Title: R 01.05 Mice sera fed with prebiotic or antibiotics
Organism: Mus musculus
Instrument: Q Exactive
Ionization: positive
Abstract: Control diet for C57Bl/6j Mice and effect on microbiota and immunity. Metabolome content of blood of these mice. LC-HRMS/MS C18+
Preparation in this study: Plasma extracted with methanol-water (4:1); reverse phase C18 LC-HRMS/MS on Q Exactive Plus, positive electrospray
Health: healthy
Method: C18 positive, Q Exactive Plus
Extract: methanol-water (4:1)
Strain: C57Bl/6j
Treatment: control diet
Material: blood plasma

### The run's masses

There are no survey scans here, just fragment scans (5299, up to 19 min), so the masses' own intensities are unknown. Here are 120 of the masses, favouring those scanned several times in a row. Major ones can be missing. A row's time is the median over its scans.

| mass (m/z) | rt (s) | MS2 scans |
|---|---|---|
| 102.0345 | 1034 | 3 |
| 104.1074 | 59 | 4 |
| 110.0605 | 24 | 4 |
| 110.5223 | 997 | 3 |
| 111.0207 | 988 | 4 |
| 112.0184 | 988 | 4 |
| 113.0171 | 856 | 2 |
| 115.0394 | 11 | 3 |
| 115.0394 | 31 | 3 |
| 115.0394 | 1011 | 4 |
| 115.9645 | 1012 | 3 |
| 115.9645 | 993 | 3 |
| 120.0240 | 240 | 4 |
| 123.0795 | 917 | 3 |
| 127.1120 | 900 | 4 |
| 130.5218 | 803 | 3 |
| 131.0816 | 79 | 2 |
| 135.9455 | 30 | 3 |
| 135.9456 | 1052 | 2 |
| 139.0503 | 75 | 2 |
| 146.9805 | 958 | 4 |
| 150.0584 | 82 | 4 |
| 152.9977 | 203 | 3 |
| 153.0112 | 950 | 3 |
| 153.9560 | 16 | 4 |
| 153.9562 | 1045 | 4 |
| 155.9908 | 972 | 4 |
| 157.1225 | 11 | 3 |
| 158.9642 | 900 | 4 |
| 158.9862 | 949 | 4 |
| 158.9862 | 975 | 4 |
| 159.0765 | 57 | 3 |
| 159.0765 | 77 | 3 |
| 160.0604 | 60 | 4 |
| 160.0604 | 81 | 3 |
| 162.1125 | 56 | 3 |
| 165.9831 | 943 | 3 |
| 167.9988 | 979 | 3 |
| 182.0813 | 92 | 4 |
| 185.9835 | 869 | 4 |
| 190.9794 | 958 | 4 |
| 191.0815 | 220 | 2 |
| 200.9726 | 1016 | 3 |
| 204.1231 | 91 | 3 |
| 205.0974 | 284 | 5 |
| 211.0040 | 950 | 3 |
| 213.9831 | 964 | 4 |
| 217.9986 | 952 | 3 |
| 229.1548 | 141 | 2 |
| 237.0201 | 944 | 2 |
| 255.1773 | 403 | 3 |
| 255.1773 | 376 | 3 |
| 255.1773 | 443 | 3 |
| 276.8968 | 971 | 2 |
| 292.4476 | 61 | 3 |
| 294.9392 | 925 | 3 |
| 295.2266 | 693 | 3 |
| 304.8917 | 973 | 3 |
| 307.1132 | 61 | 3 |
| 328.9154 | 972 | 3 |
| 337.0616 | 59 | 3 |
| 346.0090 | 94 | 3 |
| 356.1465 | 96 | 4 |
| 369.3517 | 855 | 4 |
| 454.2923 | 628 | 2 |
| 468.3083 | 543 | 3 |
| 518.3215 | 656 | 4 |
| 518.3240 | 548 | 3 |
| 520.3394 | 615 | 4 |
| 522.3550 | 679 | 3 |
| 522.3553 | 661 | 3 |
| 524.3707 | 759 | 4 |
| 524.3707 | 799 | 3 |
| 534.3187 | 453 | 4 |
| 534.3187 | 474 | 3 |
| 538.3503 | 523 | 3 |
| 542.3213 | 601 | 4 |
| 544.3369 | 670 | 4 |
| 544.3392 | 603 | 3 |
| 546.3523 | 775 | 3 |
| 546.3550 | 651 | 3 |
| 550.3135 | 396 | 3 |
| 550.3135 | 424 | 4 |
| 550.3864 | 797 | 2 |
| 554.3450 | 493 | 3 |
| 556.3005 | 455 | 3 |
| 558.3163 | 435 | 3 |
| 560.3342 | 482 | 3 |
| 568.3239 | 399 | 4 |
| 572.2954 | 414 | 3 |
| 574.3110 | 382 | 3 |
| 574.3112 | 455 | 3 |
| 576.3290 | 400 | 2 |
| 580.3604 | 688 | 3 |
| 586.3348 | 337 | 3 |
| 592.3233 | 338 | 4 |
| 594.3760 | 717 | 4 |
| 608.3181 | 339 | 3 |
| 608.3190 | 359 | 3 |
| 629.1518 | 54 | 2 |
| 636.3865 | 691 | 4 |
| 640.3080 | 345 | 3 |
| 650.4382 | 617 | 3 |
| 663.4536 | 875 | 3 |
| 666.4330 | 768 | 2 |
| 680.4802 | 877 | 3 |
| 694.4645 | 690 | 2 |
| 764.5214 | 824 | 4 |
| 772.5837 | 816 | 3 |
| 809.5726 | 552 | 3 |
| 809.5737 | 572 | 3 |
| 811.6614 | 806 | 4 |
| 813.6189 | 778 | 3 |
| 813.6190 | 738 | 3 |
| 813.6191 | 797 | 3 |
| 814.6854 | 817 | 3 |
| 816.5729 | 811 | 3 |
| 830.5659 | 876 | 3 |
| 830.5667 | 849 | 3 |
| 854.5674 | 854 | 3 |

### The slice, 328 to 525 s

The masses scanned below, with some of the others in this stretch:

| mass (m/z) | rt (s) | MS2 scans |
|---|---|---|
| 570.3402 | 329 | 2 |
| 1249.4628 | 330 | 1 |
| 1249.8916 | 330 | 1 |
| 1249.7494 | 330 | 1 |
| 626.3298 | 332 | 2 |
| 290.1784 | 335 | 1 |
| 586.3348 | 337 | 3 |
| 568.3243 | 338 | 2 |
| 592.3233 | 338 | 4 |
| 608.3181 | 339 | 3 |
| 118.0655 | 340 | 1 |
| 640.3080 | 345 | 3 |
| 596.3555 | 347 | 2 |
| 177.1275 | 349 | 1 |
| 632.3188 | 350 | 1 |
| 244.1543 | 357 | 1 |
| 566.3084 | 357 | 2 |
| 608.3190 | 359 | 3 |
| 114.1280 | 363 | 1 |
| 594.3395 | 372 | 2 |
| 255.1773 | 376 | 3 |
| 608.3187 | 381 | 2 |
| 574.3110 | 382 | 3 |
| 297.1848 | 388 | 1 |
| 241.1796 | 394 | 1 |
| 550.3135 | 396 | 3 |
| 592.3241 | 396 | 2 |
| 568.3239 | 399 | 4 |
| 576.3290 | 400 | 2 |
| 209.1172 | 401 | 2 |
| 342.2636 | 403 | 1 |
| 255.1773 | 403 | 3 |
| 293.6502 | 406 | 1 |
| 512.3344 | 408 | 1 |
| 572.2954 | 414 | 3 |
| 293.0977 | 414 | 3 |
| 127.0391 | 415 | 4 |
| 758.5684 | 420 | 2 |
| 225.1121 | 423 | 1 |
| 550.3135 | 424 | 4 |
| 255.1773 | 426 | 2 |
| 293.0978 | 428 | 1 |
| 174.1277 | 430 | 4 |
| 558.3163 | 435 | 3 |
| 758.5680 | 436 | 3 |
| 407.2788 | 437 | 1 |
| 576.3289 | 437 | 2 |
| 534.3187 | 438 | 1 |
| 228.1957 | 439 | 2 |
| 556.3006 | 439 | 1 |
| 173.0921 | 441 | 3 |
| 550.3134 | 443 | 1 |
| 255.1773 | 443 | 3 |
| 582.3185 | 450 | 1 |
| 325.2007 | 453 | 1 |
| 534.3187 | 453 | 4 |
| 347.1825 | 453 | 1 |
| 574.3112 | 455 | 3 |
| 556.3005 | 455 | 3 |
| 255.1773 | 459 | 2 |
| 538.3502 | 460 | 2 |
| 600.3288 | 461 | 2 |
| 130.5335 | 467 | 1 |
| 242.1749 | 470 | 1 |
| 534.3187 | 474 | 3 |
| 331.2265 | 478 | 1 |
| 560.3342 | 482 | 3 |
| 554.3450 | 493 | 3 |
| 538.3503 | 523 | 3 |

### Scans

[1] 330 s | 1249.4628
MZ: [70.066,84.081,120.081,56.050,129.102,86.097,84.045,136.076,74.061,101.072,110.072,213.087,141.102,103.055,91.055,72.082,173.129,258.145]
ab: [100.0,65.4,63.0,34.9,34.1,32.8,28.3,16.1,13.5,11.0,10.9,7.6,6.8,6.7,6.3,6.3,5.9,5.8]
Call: By mass alone: 120.081 C8H10N+, 110.072 C5H8N3+, 103.055 C8H7+, 101.072 C4H9N2O+, 91.055 C7H7+, 86.097 C5H12N+, 84.081 C5H10N+, 84.045 C4H6NO+, 74.061 C3H8NO+, 72.082 C4H10N+, 70.066 C4H8N+, 56.050 C3H6N+. No confident formula. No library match.

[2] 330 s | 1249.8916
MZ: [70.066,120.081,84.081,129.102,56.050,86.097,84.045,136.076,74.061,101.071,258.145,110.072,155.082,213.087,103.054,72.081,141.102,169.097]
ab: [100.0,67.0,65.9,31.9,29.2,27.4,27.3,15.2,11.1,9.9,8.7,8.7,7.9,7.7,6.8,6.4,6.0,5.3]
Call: By mass alone: 120.081 C8H10N+, 110.072 C5H8N3+, 103.054 C8H7+, 101.071 C4H9N2O+, 86.097 C5H12N+, 84.081 C5H10N+, 84.045 C4H6NO+, 74.061 C3H8NO+, 72.081 C4H10N+, 70.066 C4H8N+, 56.050 C3H6N+. No confident formula. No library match.

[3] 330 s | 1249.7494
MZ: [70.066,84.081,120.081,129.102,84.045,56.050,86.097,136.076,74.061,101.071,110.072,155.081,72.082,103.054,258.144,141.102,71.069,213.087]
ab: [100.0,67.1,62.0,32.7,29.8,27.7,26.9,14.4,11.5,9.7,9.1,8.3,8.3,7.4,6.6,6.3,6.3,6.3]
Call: By mass alone: 120.081 C8H10N+, 103.054 C8H7+, 101.071 C4H9N2O+, 86.097 C5H12N+, 84.081 C5H10N+, 84.045 C4H6NO+, 74.061 C3H8NO+, 72.082 C4H10N+, 70.066 C4H8N+, 56.050 C3H6N+. No confident formula. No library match.

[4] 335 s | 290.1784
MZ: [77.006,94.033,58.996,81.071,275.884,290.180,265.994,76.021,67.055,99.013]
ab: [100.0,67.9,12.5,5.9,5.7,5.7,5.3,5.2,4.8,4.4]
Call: Ranked ion formulas (unconfirmed): C14H28NO3S+, score 0.87. If right, neutral C14H27NO3S, [M+H]+. Under C14H28NO3S+: fragment formulas: 94.033 C2H8NOS+, 81.071 C6H9+, 77.006 C2H5OS+, 76.021 C2H6NS+, 67.055 C5H7+, 58.996 C2H3S+. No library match.

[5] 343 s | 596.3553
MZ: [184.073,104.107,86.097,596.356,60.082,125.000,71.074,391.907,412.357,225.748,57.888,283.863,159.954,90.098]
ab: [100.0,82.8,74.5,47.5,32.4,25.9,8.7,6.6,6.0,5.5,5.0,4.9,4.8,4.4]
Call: Likely the lipid PC 20:1;O2 (C28H54NO10P, [M+H]+). (p = 0.79).
Peak formulas, by exact mass: m/z 60.082 C3H10N+; m/z 86.097 C5H12N+; m/z 104.107 C5H14NO+; m/z 125.000 C2H6O4P+; m/z 184.073 C5H15NO4P+; m/z 596.356 C28H55NO10P+ (precursor)

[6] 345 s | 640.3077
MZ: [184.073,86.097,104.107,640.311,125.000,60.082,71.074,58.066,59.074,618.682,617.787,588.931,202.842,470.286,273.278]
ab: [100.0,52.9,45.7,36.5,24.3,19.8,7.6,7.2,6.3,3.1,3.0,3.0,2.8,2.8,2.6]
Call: By mass alone: 104.107 C5H14NO+, 86.097 C5H12N+, 60.082 C3H10N+, 58.066 C3H8N+. Ranked ion formulas (unconfirmed): C33H47NNaO10+, score 0.16. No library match.

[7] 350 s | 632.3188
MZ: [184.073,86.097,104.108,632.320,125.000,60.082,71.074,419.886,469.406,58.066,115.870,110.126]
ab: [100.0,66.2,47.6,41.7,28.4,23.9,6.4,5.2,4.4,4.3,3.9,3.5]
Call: By mass alone: 104.108 C5H14NO+, 86.097 C5H12N+, 60.082 C3H10N+. Ranked ion formulas (unconfirmed): C35H47NNaO8+, score 0.30. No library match.

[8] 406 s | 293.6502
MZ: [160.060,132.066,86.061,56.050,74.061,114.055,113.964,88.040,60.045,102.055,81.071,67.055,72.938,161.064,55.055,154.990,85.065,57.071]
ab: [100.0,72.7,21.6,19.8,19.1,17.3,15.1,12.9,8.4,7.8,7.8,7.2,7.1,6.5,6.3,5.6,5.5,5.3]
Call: By mass alone: 88.040 C3H6NO2+, 86.061 C4H8NO+, 85.065 C5H9O+, 81.071 C6H9+, 74.061 C3H8NO+, 67.055 C5H7+, 60.045 C2H6NO+, 57.071 C4H9+, 56.050 C3H6N+, 55.055 C4H7+. No confident formula. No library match.

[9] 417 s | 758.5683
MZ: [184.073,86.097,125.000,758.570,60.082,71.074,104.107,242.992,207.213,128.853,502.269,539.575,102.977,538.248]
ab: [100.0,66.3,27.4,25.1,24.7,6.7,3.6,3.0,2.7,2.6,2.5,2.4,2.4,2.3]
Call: [M+H]+ of PC 34:2, C42H80NO8P (rule-based lipid annotation).
Peak formulas, by exact mass: m/z 60.082 C3H10N+; m/z 86.097 C5H12N+; m/z 125.000 C2H6O4P+; m/z 184.073 C5H15NO4P+; m/z 758.570 C42H81NO8P+ (precursor)

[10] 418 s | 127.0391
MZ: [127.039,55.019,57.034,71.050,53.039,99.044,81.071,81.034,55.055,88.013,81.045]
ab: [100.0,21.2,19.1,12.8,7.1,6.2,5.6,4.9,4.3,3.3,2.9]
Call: Ion formula C6H7O3+; adduct and structure open. (p = 1.00). Likely class: Pyrans.
Peak formulas, by exact mass: m/z 53.039 C4H5+; m/z 55.019 C3H3O+; m/z 55.055 C4H7+; m/z 57.034 C3H5O+; m/z 71.050 C4H7O+; m/z 81.034 C5H5O+; m/z 99.044 C5H7O2+; m/z 127.039 C6H7O3+ (precursor)

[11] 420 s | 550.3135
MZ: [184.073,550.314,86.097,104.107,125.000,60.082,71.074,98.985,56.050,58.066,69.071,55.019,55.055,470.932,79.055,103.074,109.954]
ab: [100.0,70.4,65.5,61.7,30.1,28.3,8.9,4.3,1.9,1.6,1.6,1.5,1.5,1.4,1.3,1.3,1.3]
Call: Ion formula C26H49NO9P+; adduct and structure open. (p = 0.93). Likely class: Glycerophospholipids.
Peak formulas, by exact mass: m/z 60.082 C3H10N+; m/z 86.097 C5H12N+; m/z 98.985 H4O4P+; m/z 104.107 C5H14NO+; m/z 125.000 C2H6O4P+; m/z 184.073 C5H15NO4P+; m/z 550.314 C26H49NO9P+ (precursor)

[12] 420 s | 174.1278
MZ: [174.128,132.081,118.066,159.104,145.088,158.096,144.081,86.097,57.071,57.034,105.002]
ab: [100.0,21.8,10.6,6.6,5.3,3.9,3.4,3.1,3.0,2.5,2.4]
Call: Neutral formula C12H15N ([M+H]+); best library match 2,2,4-Trimethyl-1,2-dihydroquinoline, SMILES CC1=CC(C)(C)Nc2ccccc21. Class: Organoheterocyclic compounds / Quinolines and derivatives.
Peak formulas, by exact mass: m/z 118.066 C8H8N+; m/z 132.081 C9H10N+; m/z 144.081 C10H10N+; m/z 145.088 C10H11N+•; m/z 158.096 C11H12N+; m/z 159.104 C11H13N+•; m/z 174.128 C12H16N+ (precursor)

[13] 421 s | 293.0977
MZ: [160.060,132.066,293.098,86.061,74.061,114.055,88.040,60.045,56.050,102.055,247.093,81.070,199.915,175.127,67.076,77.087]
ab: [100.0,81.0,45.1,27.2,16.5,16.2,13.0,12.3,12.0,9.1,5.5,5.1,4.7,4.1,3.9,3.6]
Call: Putatively EDTA (C10H16N2O8, [M+H]+): O=C(O)CN(CCN(CC(=O)O)CC(=O)O)CC(=O)O Regioisomers cannot be ruled out by MS2. Class: Organic acids and derivatives > Carboxylic acids and derivatives.
Peak formulas, by exact mass: m/z 56.050 C3H6N+; m/z 60.045 C2H6NO+; m/z 74.061 C3H8NO+; m/z 86.061 C4H8NO+; m/z 88.040 C3H6NO2+; m/z 102.055 C4H8NO2+; m/z 114.055 C5H8NO2+; m/z 132.066 C5H10NO3+; m/z 160.060 C6H10NO4+; m/z 247.093 C9H15N2O6+; m/z 293.098 C10H17N2O8+ (precursor)

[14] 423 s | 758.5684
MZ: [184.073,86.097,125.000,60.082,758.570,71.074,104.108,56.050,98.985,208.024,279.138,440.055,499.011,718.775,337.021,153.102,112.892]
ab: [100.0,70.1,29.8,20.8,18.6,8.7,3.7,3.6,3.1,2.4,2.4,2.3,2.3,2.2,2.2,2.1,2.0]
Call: PC 34:2, C42H80NO8P, [M+H]+; phosphatidylcholine by its class-specific fragments. Only the total of carbons and double bonds is known.
Peak formulas, by exact mass: m/z 60.082 C3H10N+; m/z 86.097 C5H12N+; m/z 125.000 C2H6O4P+; m/z 184.073 C5H15NO4P+; m/z 758.570 C42H81NO8P+ (precursor)

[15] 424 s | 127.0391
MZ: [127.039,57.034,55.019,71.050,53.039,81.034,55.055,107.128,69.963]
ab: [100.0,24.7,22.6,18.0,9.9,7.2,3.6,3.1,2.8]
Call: Ion formula C6H7O3+; adduct and structure open. (p = 1.00). Likely class: Pyrans.
Peak formulas, by exact mass: m/z 53.039 C4H5+; m/z 55.019 C3H3O+; m/z 55.055 C4H7+; m/z 57.034 C3H5O+; m/z 71.050 C4H7O+; m/z 81.034 C5H5O+; m/z 127.039 C6H7O3+ (precursor)

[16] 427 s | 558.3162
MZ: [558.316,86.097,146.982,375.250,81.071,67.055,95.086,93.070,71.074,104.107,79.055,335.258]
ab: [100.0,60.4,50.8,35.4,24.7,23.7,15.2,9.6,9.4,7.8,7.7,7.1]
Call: Likely formula C26H50NO8P ([M+Na]+, ion C26H50NNaO8P+). (p = 0.96). Likely class: Glycerophospholipids.
Peak formulas, by exact mass: m/z 67.055 C5H7+; m/z 79.055 C6H7+; m/z 81.071 C6H9+; m/z 86.097 C5H12N+; m/z 93.070 C7H9+; m/z 95.086 C7H11+; m/z 104.107 C5H14NO+; m/z 146.982 C2H5NaO4P+; m/z 558.316 C26H50NNaO8P+ (precursor)

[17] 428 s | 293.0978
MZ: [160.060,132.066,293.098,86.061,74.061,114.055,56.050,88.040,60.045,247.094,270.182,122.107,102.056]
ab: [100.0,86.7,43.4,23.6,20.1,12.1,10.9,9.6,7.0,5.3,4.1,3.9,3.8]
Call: Neutral formula C10H16N2O8 ([M+H]+); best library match EDTA, SMILES N(CCN(CC(=O)O)CC(=O)O)(CC(=O)O)CC(=O)O. Regioisomers cannot be ruled out by MS2. (Carboxylic acids and derivatives).
Peak formulas, by exact mass: m/z 56.050 C3H6N+; m/z 60.045 C2H6NO+; m/z 74.061 C3H8NO+; m/z 86.061 C4H8NO+; m/z 88.040 C3H6NO2+; m/z 102.056 C4H8NO2+; m/z 114.055 C5H8NO2+; m/z 132.066 C5H10NO3+; m/z 160.060 C6H10NO4+; m/z 247.094 C9H15N2O6+; m/z 293.098 C10H17N2O8+ (precursor)

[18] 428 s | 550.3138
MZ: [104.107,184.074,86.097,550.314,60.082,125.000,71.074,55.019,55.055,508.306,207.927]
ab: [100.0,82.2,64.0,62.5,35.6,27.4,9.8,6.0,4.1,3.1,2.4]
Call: Ion formula C26H49NO9P+; adduct and structure open. (p = 0.93). Likely class: Glycerophospholipids.
Peak formulas, by exact mass: m/z 55.019 C3H3O+; m/z 55.055 C4H7+; m/z 60.082 C3H10N+; m/z 86.097 C5H12N+; m/z 104.107 C5H14NO+; m/z 125.000 C2H6O4P+; m/z 184.074 C5H15NO4P+; m/z 550.314 C26H49NO9P+ (precursor)

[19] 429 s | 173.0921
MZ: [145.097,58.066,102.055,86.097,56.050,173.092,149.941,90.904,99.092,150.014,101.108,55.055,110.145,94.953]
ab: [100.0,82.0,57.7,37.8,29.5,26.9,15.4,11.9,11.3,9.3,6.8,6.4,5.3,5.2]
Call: Ion formula C7H13N2O3+; adduct and structure open. (p = 0.99). Likely class: Carboxylic acids and derivatives.
Peak formulas, by exact mass: m/z 55.055 C4H7+; m/z 56.050 C3H6N+; m/z 58.066 C3H8N+; m/z 86.097 C5H12N+; m/z 99.092 C5H11N2+; m/z 101.108 C5H13N2+; m/z 102.055 C4H8NO2+; m/z 145.097 C6H13N2O2+; m/z 173.092 C7H13N2O3+ (precursor)

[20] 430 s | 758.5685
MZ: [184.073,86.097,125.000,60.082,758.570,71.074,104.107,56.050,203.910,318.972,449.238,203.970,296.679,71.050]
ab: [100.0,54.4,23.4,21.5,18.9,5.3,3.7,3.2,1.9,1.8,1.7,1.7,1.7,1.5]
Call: phosphatidylcholine; PC 34:2; C42H80NO8P; [M+H]+. Sum composition; the individual chains are not resolved.
Peak formulas, by exact mass: m/z 60.082 C3H10N+; m/z 86.097 C5H12N+; m/z 125.000 C2H6O4P+; m/z 184.073 C5H15NO4P+; m/z 758.570 C42H81NO8P+ (precursor)

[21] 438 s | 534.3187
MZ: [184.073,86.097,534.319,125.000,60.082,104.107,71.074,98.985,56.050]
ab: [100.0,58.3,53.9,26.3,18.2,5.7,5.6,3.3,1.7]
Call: Likely the lipid PC 18:2 (C26H48NO8P, [M+H]+). (p = 0.72).
Peak formulas, by exact mass: m/z 60.082 C3H10N+; m/z 86.097 C5H12N+; m/z 104.107 C5H14NO+; m/z 125.000 C2H6O4P+; m/z 184.073 C5H15NO4P+; m/z 534.319 C26H49NO8P+ (precursor)

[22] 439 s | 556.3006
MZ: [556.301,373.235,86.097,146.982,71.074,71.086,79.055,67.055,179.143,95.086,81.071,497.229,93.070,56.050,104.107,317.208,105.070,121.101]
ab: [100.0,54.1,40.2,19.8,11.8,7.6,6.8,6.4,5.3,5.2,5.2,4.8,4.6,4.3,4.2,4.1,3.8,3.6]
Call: Elutes with scan 21, and the two masses fit one molecule, C26H48NO8P, as [M+H]+ there and [M+Na]+ here. Likely the lipid PC 18:2 (C26H48NO8P, [M+Na]+). (p = 0.79).
Peak formulas, by exact mass: m/z 56.050 C3H6N+; m/z 67.055 C5H7+; m/z 71.086 C5H11+; m/z 79.055 C6H7+; m/z 81.071 C6H9+; m/z 86.097 C5H12N+; m/z 93.070 C7H9+; m/z 95.086 C7H11+; m/z 104.107 C5H14NO+; m/z 105.070 C8H9+; m/z 121.101 C9H13+; m/z 146.982 C2H5NaO4P+; m/z 179.143 C12H19O+; m/z 497.229 C23H39NaO8P+; m/z 556.301 C26H48NNaO8P+ (precursor)

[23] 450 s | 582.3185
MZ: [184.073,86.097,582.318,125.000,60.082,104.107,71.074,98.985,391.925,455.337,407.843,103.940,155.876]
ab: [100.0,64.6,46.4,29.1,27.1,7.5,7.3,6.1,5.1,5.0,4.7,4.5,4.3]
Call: Best ion formula, uncertain: C30H49NO8P+. (p = 0.76). Likely class: Glycerophospholipids.
Peak formulas, by exact mass: m/z 60.082 C3H10N+; m/z 86.097 C5H12N+; m/z 98.985 H4O4P+; m/z 104.107 C5H14NO+; m/z 125.000 C2H6O4P+; m/z 184.073 C5H15NO4P+; m/z 582.318 C30H49NO8P+ (precursor)

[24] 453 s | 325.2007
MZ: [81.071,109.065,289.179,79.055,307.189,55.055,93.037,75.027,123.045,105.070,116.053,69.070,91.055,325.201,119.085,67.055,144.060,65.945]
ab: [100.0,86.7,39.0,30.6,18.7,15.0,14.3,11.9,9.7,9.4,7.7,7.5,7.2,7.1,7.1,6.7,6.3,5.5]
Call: Best ion formula, uncertain: C18H29O5+. The call may need more than this one scan. (p = 0.73).
Peak formulas, by exact mass: m/z 55.055 C4H7+; m/z 67.055 C5H7+; m/z 69.070 C5H9+; m/z 79.055 C6H7+; m/z 81.071 C6H9+; m/z 91.055 C7H7+; m/z 105.070 C8H9+; m/z 109.065 C7H9O+; m/z 119.085 C9H11+; m/z 123.045 C7H7O2+; m/z 325.201 C18H29O5+ (precursor)

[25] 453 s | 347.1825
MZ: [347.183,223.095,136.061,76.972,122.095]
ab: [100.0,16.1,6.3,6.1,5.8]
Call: Best ion formula, uncertain: C18H28NaO5+.

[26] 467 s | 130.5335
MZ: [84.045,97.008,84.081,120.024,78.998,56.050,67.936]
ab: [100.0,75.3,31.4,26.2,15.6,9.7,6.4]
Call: No confident formula. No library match.

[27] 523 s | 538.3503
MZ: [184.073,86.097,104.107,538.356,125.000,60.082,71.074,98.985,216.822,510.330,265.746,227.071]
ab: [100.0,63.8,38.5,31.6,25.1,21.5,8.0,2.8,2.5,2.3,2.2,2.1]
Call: Likely formula C26H52NO8P ([M+H]+, ion C26H53NO8P+). (p = 0.75). Likely class: Glycerophospholipids.
Peak formulas, by exact mass: m/z 60.082 C3H10N+; m/z 86.097 C5H12N+; m/z 104.107 C5H14NO+; m/z 125.000 C2H6O4P+; m/z 184.073 C5H15NO4P+; m/z 538.356 C26H53NO8P+ (precursor)

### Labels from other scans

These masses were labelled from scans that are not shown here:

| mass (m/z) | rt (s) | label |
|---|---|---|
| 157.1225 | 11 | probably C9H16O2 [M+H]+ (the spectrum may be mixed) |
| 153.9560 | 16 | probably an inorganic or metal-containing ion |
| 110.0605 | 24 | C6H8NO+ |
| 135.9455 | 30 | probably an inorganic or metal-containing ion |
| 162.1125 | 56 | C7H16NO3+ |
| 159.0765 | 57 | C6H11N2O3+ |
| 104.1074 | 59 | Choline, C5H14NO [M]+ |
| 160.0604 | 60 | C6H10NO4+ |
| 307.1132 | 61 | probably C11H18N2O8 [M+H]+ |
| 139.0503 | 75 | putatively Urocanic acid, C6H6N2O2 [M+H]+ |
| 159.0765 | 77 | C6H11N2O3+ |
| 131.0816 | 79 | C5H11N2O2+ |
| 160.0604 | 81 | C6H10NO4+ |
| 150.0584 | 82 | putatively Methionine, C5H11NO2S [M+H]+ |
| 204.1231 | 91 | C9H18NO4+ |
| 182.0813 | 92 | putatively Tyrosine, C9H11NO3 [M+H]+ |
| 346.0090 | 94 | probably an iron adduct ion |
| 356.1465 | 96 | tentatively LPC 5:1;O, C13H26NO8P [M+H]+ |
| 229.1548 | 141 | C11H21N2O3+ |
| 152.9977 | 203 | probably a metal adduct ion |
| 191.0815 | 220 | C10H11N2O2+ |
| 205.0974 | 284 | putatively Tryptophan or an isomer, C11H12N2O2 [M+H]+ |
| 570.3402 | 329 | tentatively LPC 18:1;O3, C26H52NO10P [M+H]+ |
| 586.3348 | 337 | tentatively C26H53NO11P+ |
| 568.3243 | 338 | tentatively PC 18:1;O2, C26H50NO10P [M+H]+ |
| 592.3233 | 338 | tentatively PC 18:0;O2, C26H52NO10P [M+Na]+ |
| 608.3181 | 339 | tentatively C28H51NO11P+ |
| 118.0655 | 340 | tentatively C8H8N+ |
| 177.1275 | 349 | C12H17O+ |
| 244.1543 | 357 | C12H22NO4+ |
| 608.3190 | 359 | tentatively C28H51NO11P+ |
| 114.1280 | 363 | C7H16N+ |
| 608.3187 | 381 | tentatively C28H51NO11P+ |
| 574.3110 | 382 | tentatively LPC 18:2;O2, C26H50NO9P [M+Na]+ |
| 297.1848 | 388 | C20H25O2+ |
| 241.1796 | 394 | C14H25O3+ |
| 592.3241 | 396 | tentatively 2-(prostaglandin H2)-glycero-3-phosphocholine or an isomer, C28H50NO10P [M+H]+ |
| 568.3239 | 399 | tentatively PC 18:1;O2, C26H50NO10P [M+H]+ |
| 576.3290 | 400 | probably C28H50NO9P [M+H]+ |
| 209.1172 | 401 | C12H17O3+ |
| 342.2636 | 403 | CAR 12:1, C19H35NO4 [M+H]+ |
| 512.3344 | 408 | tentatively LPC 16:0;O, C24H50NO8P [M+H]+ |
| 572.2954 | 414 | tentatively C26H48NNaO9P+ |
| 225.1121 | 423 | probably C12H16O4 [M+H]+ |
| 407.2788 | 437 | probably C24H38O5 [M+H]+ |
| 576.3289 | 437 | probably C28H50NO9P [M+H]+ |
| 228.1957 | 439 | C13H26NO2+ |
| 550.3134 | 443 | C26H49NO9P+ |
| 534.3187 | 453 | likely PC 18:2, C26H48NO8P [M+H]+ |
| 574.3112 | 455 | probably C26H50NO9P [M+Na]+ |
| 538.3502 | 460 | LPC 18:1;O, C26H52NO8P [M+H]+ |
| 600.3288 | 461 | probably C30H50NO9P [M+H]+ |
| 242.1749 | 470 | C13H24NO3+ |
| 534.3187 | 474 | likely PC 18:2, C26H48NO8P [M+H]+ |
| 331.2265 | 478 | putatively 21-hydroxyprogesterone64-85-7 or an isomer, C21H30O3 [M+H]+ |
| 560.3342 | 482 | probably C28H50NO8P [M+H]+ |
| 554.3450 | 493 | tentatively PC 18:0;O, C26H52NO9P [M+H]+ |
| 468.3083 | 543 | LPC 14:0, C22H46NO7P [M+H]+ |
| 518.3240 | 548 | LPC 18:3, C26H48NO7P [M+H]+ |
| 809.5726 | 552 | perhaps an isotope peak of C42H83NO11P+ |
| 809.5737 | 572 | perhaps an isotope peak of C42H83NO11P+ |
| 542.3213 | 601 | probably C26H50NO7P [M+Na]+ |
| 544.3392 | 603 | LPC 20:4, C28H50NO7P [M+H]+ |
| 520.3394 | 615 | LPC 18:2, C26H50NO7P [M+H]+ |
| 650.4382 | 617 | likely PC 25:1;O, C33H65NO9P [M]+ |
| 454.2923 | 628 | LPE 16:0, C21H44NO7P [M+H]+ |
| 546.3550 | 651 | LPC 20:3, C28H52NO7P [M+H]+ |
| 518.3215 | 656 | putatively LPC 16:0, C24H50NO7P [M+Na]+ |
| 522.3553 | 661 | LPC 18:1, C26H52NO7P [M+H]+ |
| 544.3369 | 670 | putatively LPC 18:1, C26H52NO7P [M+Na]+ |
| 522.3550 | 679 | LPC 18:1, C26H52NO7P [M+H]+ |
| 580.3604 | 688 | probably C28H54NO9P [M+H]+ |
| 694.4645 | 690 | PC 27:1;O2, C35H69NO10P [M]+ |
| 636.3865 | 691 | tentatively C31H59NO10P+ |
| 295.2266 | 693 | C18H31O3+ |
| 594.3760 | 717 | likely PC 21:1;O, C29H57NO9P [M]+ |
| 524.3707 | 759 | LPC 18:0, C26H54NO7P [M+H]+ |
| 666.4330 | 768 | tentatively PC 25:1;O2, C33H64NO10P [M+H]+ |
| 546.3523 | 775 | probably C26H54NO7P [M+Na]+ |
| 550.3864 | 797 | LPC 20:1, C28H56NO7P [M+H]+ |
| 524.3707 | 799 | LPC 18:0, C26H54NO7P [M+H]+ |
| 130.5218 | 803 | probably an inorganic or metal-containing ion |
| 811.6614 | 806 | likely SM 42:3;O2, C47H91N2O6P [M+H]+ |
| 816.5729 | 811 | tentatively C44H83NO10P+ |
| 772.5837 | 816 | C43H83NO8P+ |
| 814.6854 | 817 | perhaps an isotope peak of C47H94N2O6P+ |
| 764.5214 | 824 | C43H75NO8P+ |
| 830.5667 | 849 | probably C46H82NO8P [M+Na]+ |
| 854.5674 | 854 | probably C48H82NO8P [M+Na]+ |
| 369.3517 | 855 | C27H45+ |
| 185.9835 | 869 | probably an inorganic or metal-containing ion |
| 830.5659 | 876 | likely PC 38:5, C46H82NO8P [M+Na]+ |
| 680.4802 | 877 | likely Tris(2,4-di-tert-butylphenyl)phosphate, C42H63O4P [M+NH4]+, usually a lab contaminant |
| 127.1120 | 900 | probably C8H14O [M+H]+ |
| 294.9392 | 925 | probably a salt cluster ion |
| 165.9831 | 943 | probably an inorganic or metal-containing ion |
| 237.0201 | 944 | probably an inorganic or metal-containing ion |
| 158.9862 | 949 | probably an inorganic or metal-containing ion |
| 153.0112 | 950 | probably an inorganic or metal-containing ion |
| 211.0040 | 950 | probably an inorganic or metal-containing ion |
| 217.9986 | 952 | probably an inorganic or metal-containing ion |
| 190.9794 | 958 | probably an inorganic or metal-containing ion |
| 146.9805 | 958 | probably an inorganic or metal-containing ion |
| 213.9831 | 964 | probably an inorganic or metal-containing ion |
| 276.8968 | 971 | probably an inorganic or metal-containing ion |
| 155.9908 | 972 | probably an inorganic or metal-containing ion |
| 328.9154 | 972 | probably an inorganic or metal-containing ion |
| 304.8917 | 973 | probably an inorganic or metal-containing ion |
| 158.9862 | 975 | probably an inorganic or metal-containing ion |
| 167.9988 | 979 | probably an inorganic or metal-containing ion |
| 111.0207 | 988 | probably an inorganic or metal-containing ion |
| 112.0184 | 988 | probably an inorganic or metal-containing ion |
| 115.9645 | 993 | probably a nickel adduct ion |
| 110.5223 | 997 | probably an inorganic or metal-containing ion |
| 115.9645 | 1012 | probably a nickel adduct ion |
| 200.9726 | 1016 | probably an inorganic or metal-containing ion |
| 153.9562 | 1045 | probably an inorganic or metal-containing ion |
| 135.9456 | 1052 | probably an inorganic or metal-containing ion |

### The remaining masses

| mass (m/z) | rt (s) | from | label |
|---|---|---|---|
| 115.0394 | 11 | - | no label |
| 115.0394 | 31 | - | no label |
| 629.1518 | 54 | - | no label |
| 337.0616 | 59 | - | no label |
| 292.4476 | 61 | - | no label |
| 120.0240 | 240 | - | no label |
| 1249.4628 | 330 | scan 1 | no label |
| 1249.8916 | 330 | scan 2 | no label |
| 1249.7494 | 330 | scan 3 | no label |
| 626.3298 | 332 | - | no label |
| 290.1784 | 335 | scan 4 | no label |
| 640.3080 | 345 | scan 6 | no label |
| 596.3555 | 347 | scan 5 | likely PC 20:1;O2, C28H54NO10P [M+H]+ |
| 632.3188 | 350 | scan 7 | no label |
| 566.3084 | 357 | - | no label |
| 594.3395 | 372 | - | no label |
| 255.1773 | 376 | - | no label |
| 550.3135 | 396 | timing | probably [M+H-H2O]+ of the molecule that gives 568.3239 (tentatively PC 18:1;O2) |
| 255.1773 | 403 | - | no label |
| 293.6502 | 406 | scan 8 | no label |
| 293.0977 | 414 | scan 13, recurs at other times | putatively EDTA, C10H16N2O8 [M+H]+, usually a lab contaminant (perhaps background, or a peak's tail) |
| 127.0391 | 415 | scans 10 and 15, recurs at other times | C6H7O3+ (perhaps background, or a peak's tail) |
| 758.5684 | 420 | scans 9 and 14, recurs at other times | PC 34:2, C42H80NO8P [M+H]+ (perhaps background, or a peak's tail) |
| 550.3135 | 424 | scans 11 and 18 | C26H49NO9P+ |
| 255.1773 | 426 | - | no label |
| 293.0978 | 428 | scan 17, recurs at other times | putatively EDTA, C10H16N2O8 [M+H]+, usually a lab contaminant (perhaps background, or a peak's tail) |
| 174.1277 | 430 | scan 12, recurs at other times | putatively 2,2,4-Trimethyl-1,2-dihydroquinoline, C12H15N [M+H]+, usually a lab contaminant (perhaps background, or a peak's tail) |
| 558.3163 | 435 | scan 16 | probably C26H50NO8P [M+Na]+ |
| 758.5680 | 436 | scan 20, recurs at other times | PC 34:2, C42H80NO8P [M+H]+ (perhaps background, or a peak's tail) |
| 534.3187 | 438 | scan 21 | likely PC 18:2, C26H48NO8P [M+H]+ |
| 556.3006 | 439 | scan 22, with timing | probably [M+Na]+ of the molecule that gives 534.3187 (likely PC 18:2) |
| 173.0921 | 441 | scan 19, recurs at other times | C7H13N2O3+ (perhaps background, or a peak's tail) |
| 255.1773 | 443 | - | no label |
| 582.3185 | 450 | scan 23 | tentatively C30H49NO8P+ |
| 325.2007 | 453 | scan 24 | tentatively C18H29O5+ |
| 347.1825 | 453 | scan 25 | tentatively C18H28NaO5+ |
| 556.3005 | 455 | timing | probably [M+Na]+ of the molecule that gives 534.3187 (likely PC 18:2) |
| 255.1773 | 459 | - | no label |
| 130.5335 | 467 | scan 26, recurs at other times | no label (perhaps background, or a peak's tail) |
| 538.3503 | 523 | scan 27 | probably C26H52NO8P [M+H]+ |
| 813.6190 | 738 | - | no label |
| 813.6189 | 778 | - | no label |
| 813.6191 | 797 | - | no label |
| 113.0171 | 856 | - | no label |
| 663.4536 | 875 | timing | probably [M+H]+ of the molecule that gives 680.4802 (likely Tris(2,4-di-tert-butylphenyl)phosphate), usually a lab contaminant |
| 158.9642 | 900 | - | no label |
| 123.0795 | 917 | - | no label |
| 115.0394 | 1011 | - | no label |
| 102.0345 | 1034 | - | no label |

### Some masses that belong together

- At 399 s, 2 masses probably come from one molecule, tentatively PC 18:1;O2 (C26H50NO10P): 568.3239 [M+H]+ and 550.3135 [M+H-H2O]+.
- At 438 s, 2 masses probably come from one molecule, likely PC 18:2 (C26H48NO8P): 534.3187 [M+H]+ and 556.3006 [M+Na]+.
- At 453 s, 2 masses probably come from one molecule, likely PC 18:2 (C26H48NO8P): 534.3187 [M+H]+ and 556.3005 [M+Na]+.
- At 877 s, 2 masses probably come from one molecule, likely Tris(2,4-di-tert-butylphenyl)phosphate (C42H63O4P), usually a lab contaminant: 680.4802 [M+NH4]+ and 663.4536 [M+H]+.